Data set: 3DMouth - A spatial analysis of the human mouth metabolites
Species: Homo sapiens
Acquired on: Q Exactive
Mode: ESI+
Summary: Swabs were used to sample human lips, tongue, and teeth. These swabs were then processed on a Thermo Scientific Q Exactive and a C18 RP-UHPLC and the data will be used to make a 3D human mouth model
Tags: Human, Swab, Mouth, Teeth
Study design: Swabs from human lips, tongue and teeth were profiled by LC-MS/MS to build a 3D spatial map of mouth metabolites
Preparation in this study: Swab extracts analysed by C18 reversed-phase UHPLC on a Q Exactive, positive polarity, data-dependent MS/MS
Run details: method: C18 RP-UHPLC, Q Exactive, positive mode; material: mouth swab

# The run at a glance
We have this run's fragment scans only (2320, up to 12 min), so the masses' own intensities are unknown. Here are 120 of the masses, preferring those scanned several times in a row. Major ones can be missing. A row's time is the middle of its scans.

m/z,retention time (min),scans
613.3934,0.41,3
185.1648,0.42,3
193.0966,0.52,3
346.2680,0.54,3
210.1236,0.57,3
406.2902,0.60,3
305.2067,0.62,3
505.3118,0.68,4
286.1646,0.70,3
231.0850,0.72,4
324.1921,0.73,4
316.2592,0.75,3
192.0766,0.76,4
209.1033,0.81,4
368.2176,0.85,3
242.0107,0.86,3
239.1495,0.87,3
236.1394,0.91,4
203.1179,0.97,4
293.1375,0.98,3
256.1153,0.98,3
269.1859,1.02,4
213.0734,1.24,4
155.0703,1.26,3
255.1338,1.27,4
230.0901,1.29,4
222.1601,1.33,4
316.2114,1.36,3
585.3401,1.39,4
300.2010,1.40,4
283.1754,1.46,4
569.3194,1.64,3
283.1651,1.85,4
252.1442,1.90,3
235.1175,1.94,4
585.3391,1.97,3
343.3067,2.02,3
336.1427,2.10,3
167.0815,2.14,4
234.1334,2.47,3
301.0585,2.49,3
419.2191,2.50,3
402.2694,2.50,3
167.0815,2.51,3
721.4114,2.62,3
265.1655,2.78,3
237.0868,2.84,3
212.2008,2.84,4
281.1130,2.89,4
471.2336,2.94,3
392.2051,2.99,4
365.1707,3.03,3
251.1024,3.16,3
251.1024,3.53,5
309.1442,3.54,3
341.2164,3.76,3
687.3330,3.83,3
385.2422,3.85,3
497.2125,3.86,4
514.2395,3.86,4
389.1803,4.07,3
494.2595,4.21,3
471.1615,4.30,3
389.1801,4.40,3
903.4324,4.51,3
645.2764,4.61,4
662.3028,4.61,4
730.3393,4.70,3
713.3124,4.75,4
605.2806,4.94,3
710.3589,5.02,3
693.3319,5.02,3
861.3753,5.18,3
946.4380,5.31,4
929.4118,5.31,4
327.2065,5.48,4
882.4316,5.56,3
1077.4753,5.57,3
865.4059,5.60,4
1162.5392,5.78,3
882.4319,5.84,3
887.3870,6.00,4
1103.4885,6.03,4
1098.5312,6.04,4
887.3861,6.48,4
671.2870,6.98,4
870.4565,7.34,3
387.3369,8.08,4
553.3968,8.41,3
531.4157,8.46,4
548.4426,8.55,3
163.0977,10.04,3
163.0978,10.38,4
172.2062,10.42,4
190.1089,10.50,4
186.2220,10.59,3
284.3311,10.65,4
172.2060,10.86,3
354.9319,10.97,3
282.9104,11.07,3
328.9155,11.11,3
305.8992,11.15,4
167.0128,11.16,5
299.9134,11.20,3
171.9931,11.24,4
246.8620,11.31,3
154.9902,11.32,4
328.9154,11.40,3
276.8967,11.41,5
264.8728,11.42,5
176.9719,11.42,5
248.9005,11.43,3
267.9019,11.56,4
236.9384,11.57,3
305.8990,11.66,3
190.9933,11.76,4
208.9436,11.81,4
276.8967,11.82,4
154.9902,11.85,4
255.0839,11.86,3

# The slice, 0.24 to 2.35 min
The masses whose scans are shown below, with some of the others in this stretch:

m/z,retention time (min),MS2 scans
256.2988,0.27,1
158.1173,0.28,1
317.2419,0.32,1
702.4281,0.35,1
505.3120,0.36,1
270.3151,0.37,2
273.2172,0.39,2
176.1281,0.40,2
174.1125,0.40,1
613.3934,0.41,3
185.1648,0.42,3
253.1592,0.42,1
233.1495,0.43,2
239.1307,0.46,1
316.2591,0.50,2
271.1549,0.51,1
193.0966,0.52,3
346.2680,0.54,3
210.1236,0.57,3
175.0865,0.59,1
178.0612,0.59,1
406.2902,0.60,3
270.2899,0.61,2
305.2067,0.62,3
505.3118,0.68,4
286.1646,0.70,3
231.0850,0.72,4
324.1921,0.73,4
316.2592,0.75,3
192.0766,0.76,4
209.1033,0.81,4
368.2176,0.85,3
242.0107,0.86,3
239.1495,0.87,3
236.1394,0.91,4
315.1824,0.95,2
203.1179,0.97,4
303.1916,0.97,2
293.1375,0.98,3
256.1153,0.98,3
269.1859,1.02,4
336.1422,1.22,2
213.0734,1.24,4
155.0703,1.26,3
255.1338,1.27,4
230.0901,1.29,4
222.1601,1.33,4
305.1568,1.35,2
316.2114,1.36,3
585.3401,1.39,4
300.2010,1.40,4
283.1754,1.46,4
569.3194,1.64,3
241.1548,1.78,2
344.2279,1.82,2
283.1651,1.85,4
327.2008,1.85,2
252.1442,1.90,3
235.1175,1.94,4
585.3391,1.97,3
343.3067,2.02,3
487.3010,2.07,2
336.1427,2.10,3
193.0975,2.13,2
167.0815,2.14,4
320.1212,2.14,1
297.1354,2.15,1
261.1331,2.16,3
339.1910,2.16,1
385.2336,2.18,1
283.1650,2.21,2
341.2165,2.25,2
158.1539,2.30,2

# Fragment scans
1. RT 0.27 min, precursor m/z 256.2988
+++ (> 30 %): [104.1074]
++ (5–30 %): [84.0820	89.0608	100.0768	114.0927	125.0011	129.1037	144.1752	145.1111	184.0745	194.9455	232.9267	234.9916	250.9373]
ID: Ion formula probably C17H38N+. A better scan would help confirm this.

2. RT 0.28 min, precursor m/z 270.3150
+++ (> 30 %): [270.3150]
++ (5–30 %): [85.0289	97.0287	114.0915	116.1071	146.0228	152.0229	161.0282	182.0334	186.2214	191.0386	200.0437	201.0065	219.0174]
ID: Ion formula probably C18H40N+. A better scan would help confirm this.

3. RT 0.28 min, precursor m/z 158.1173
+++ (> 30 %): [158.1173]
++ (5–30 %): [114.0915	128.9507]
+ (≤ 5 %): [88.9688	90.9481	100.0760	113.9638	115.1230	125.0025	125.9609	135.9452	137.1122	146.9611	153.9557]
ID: The ion is C8H16NO2+. A better scan would help confirm this.

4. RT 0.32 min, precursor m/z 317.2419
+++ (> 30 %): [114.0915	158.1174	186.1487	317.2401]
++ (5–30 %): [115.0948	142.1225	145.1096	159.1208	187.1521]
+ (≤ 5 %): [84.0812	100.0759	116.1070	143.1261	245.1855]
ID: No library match. Ranked ion formulas (unconfirmed): C16H33N2O4+, score 0.14.

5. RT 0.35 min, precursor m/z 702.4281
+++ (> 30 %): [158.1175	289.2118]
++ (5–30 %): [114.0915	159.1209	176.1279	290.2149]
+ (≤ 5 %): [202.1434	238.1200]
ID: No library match. Ranked ion formulas (unconfirmed): C34H65NNaO10S+, score 0.08.

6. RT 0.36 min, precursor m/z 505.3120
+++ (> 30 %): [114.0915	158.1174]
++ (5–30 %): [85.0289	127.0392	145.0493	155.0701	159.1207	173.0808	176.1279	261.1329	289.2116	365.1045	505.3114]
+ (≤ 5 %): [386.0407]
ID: Ion formula probably C24H45N2O9+.
Annotated peaks: 505.3114 = C24H45N2O9+ (precursor) | 289.2116 = C14H29N2O4+ | 261.1329 = C12H21O6+ | 176.1279 = C8H18NO3+ | 173.0808 = C8H13O4+ | 158.1174 = C8H16NO2+ | 145.0493 = C6H9O4+ | 127.0392 = C6H7O3+ | 114.0915 = C6H12NO+ | 85.0289 = C4H5O2+

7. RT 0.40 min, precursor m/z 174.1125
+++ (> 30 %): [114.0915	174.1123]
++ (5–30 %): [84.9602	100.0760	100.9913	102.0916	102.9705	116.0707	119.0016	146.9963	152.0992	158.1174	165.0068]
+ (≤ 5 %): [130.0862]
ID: Likely formula C8H15NO3 ([M+H]+, ion C8H16NO3+).

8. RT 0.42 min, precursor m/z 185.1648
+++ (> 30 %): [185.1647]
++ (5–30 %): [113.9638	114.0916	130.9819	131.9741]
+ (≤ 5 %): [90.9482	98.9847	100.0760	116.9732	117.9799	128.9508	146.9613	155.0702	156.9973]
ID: Ion formula probably C10H21N2O+.

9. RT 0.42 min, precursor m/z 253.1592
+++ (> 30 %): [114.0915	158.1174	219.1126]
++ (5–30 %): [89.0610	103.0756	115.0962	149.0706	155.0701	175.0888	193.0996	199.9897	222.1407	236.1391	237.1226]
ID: Ion formula probably C13H21N2O3+.
Annotated peaks: 237.1226 = C12H17N2O3+ | 219.1126 = C12H15N2O2+ | 193.0996 = C10H13N2O2+ | 175.0888 = C10H11N2O+ | 158.1174 = C8H16NO2+ | 149.0706 = C8H9N2O+ | 114.0915 = C6H12NO+ | 103.0756 = C5H11O2+

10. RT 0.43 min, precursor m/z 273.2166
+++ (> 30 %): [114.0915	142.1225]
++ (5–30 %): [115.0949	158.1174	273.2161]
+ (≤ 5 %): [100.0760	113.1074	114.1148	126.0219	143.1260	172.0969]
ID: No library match. Ranked ion formulas (unconfirmed): C14H29N2O3+, score 0.33.

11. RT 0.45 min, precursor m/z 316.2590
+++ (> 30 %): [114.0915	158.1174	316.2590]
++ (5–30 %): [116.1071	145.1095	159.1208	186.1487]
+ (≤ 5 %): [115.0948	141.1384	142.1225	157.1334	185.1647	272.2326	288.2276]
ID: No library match. Ranked ion formulas (unconfirmed): C16H34N3O3+, score 0.46.

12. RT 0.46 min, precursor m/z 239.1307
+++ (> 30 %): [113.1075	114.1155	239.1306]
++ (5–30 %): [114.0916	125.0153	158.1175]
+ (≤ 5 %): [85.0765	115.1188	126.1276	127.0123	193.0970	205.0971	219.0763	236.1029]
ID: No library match. No formula scored well. Small ions: 113.1075 C6H13N2+, 85.0765 C4H9N2+.

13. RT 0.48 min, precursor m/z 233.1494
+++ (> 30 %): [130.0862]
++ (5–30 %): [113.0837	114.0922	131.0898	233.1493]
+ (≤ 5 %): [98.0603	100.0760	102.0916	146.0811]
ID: Likely formula C10H20N2O4 ([M+H]+, ion C10H21N2O4+).
Ranked candidates for C10H20N2O4 [M+H]+: [O-][N+]1(CC[N+]2([O-])CCOCC2)CCOCC1 (in silico): 12% | something else: 88%
Annotated peaks: 233.1493 = C10H21N2O4+ (precursor) | 130.0862 = C6H12NO2+ | 114.0922 = C6H12NO+ | 102.0916 = C5H12NO+

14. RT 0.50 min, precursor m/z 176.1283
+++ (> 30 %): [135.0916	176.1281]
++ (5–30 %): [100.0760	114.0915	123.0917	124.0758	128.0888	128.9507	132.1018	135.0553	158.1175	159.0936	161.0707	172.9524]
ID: The ion is C8H18NO3+. A better scan would help confirm this.

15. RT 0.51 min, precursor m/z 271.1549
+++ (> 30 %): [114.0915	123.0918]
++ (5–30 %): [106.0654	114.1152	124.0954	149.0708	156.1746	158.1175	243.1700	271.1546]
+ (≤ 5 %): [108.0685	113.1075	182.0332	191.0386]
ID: Likely formula C15H18N4O ([M+H]+, ion C15H19N4O+).
Ranked candidates for C15H18N4O [M+H]+: 1,3-bis(5-amino-2-methylphenyl)urea, Cc1ccc(N)cc1NC(=O)Nc1cc(N)ccc1C: 36% | 1,3-bis(3-amino-4-methylphenyl)urea, Cc1ccc(NC(=O)Nc2ccc(C)c(N)c2)cc1N: 9% | 1,3-bis(3-amino-2-methylphenyl)urea, Cc1c(N)cccc1NC(=O)Nc1cccc(N)c1C: 4% | something else: 51%
Annotated peaks: 271.1546 = C15H19N4O+ (precursor) | 149.0708 = C8H9N2O+ | 123.0918 = C7H11N2+ | 114.0915 = C6H12NO+ | 113.1075 = C6H13N2+ | 106.0654 = C7H8N+

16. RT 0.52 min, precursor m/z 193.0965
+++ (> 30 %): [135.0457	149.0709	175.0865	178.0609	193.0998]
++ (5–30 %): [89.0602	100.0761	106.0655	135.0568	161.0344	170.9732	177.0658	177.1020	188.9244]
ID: Likely formula C10H12N2O2 ([M+H]+, ion C10H13N2O2+).
Annotated peaks: 193.0998 = C10H13N2O2+ (precursor) | 177.0658 = C9H9N2O2+ | 175.0865 = C10H11N2O+ | 149.0709 = C8H9N2O+ | 135.0568 = C7H7N2O+ | 135.0457 = C8H7O2+ | 106.0655 = C7H8N+ | 100.0761 = C5H10NO+

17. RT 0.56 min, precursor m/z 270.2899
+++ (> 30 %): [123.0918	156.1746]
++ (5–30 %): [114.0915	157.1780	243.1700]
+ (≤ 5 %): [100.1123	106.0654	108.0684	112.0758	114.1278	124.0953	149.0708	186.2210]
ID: Ion formula probably C16H36N3+.
Annotated peaks: 156.1746 = C10H22N+

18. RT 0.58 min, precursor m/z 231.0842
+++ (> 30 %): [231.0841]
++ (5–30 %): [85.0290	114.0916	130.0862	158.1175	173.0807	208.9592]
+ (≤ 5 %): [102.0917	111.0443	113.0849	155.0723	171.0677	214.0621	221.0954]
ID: Likely formula C9H12N4O2 ([M+Na]+, ion C9H12N4NaO2+). A better scan would help confirm this.
Annotated peaks: 231.0841 = C9H12N4NaO2+ (precursor) | 173.0807 = C7H10N4Na+ | 171.0677 = C9H7N4+ | 114.0916 = C6H12NO+ | 111.0443 = C6H7O2+ | 85.0290 = C4H5O2+

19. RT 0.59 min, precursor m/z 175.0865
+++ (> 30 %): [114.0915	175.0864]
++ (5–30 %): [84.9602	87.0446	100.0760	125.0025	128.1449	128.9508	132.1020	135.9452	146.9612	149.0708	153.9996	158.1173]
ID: Appears at about the same time as scan 16, and the two masses fit one molecule, C10H12N2O2, as [M+H]+ there and [M+H-H2O]+ here. The ion is then C10H11N2O+.

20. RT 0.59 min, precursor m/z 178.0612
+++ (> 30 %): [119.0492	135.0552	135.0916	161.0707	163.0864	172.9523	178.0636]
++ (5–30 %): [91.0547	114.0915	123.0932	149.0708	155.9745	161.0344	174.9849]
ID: Likely formula C8H7N3O2 ([M+H]+, ion C8H8N3O2+).

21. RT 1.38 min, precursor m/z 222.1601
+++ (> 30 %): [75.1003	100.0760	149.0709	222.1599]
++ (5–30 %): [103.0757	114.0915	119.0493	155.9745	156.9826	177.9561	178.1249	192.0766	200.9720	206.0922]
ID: Likely formula C12H19N3O ([M+H]+, ion C12H20N3O+). Class: Benzene and substituted derivatives.
Ranked candidates for C12H19N3O [M+H]+: 3-(5-amino-2-methylphenyl)-1,1-diethylurea, CCN(CC)C(=O)Nc1cc(N)ccc1C: 6% | 3-(3-amino-4-methylphenyl)-1,1-diethylurea, CCN(CC)C(=O)Nc1ccc(C)c(N)c1: 6% | something else: 88%
Annotated peaks: 222.1599 = C12H20N3O+ (precursor) | 178.1249 = C11H16NO+ | 149.0709 = C8H9N2O+ | 119.0493 = C8H7O+ | 114.0915 = C6H12NO+ | 100.0760 = C5H10NO+

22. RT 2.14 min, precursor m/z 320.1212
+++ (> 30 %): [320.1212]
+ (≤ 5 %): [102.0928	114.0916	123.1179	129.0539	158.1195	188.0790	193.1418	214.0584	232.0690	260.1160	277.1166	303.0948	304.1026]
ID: Likely formula C13H19N3O5 ([M+Na]+, ion C13H19N3NaO5+).
Annotated peaks: 320.1212 = C13H19N3NaO5+ (precursor) | 303.0948 = C13H16N2NaO5+ | 277.1166 = C12H18N2NaO4+ | 232.0690 = C9H11N3NaO3+ | 214.0584 = C9H9N3NaO2+ | 188.0790 = C8H11N3NaO+ | 158.1195 = C8H16NO2+ | 123.1179 = C9H15+ | 114.0916 = C6H12NO+ | 102.0928 = C5H12NO+

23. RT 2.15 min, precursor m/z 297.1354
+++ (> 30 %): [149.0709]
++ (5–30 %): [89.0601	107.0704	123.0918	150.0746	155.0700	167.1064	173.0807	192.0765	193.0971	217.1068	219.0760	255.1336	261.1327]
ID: The ion at 149.0709 would be the monomer if this is a proton-bound dimer. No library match. No formula scored well. Small ions: 107.0704 C4H11O3+, 89.0601 C4H9O2+.

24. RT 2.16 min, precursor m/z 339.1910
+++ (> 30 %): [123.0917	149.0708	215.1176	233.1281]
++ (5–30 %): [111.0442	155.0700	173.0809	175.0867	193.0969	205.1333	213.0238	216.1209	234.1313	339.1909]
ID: Likely formula C17H26N2O5 ([M+H]+, ion C17H27N2O5+).
Annotated peaks: 339.1909 = C17H27N2O5+ (precursor) | 233.1281 = C13H17N2O2+ | 205.1333 = C12H17N2O+ | 193.0969 = C10H13N2O2+ | 175.0867 = C10H11N2O+ | 173.0809 = C8H13O4+ | 149.0708 = C8H9N2O+ | 123.0917 = C7H11N2+ | 111.0442 = C6H7O2+

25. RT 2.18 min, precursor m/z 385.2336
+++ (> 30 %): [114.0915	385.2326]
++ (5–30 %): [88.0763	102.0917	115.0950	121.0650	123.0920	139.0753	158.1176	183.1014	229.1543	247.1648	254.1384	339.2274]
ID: Likely formula C19H32N2O6 ([M+H]+, ion C19H33N2O6+). A better scan would help confirm this.
Annotated peaks: 385.2326 = C19H33N2O6+ (precursor) | 339.2274 = C18H31N2O4+ | 254.1384 = C13H20NO4+ | 247.1648 = C11H23N2O4+ | 229.1543 = C11H21N2O3+ | 183.1014 = C10H15O3+ | 158.1176 = C8H16NO2+ | 139.0753 = C8H11O2+ | 123.0920 = C7H11N2+ | 121.0650 = C8H9O+ | 114.0915 = C6H12NO+ | 102.0917 = C5H12NO+ | 88.0763 = C4H10NO+

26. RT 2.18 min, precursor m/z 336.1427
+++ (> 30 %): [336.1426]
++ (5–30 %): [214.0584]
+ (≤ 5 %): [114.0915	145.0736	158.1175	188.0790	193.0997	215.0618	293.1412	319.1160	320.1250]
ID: Likely formula C16H19N5O2 ([M+Na]+, ion C16H19N5NaO2+).
Annotated peaks: 336.1426 = C16H19N5NaO2+ (precursor) | 319.1160 = C16H16N4NaO2+ | 293.1412 = C15H18N4NaO+ | 214.0584 = C9H9N3NaO2+ | 188.0790 = C8H11N3NaO+ | 158.1175 = C8H16NO2+ | 114.0915 = C6H12NO+

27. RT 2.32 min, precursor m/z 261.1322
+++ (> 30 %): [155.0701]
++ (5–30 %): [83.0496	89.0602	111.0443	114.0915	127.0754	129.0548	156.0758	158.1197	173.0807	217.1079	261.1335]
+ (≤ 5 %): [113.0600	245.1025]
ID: Likely magnesium adduct ion: MgC12H19N3O2+.

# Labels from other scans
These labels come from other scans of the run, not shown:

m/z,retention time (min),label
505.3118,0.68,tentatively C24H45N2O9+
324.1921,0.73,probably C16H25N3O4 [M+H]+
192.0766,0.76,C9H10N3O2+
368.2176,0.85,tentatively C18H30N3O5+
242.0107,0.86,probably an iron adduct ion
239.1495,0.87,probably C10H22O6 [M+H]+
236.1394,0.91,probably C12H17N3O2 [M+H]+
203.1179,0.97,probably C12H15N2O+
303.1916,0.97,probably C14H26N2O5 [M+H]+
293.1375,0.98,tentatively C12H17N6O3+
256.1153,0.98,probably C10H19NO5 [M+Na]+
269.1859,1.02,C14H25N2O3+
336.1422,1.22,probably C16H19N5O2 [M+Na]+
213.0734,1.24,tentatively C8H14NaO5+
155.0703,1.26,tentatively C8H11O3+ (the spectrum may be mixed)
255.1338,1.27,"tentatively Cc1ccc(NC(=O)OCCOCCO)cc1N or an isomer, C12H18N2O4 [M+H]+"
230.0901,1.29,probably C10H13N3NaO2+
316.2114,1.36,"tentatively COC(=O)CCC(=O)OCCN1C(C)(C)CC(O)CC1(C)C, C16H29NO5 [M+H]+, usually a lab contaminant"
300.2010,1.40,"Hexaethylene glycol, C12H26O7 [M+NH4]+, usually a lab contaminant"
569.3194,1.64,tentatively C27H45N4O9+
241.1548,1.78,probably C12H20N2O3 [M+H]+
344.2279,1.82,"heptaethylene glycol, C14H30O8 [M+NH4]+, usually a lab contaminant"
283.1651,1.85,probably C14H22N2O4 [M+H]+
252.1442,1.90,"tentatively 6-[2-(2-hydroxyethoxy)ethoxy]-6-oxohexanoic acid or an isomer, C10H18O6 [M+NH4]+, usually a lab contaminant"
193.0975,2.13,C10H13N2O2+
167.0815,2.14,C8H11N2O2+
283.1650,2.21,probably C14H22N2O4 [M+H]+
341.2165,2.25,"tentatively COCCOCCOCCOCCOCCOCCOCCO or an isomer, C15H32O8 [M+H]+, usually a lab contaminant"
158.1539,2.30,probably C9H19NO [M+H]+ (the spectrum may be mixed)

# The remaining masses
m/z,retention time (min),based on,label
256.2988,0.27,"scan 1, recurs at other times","tentatively C17H38N+ (perhaps background, or a peak's tail)"
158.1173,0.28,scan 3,probably C8H16NO2+
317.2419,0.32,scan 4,unknown
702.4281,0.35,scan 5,unknown
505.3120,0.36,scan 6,tentatively C24H45N2O9+
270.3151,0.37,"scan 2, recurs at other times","tentatively C18H40N+ (perhaps background, or a peak's tail)"
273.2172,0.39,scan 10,unknown
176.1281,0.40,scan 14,probably C8H18NO3+
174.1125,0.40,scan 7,probably C8H15NO3 [M+H]+
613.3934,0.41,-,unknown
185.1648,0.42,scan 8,tentatively C10H21N2O+
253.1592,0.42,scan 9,tentatively C13H21N2O3+
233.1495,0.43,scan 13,probably C10H20N2O4 [M+H]+
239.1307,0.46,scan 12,unknown
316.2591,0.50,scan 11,unknown
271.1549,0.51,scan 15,probably C15H18N4O [M+H]+
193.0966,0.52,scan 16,probably C10H12N2O2 [M+H]+
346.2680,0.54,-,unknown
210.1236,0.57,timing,probably [M+NH4]+ of the molecule that gives 193.0966 (C10H12N2O2)
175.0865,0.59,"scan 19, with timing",probably [M+H-H2O]+ of the molecule that gives 193.0966 (C10H12N2O2)
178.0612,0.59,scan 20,probably C8H7N3O2 [M+H]+
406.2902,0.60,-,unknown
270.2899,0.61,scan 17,tentatively C16H36N3+
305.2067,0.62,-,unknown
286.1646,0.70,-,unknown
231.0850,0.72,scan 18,probably C9H12N4O2 [M+Na]+
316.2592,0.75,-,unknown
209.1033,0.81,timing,probably [M+H]+ of the molecule that gives 231.0850 (C9H12N4O2)
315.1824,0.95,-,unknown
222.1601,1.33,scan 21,probably C12H19N3O [M+H]+
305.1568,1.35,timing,"probably [M+Na]+ of the molecule that gives 300.2010 (Hexaethylene glycol), usually a lab contaminant"
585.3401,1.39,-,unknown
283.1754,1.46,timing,"probably [M+H]+ of the molecule that gives 300.2010 (Hexaethylene glycol), usually a lab contaminant"
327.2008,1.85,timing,"probably [M+H]+ of the molecule that gives 344.2279 (heptaethylene glycol), usually a lab contaminant"
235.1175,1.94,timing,"probably [M+H]+ of the molecule that gives 252.1442 (C10H18O6), usually a lab contaminant"
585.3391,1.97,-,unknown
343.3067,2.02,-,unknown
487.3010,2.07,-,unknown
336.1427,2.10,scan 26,probably C16H19N5O2 [M+Na]+
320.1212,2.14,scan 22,probably C13H19N3O5 [M+Na]+
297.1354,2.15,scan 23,unknown
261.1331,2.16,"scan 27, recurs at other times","probably a magnesium adduct ion (perhaps background, or a peak's tail)"
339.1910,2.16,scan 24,probably C17H26N2O5 [M+H]+
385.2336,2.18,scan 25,probably C19H32N2O6 [M+H]+

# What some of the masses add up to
- At 0.52 min, 3 masses probably come from one molecule, C10H12N2O2: 193.0966 [M+H]+, 210.1236 [M+NH4]+ and 175.0865 [M+H-H2O]+.
- At 0.72 min, 2 masses probably come from one molecule, C9H12N4O2: 231.0850 [M+Na]+ and 209.1033 [M+H]+.
- At 1.40 min, 3 masses probably come from one molecule, Hexaethylene glycol (C12H26O7), usually a lab contaminant: 300.2010 [M+NH4]+, 283.1754 [M+H]+ and 305.1568 [M+Na]+.
- At 1.82 min, 2 masses probably come from one molecule, heptaethylene glycol (C14H30O8), usually a lab contaminant: 344.2279 [M+NH4]+ and 327.2008 [M+H]+.
- At 1.90 min, 2 masses probably come from one molecule, tentatively 6-[2-(2-hydroxyethoxy)ethoxy]-6-oxohexanoic acid or an isomer (C10H18O6), usually a lab contaminant: 252.1442 [M+NH4]+ and 235.1175 [M+H]+.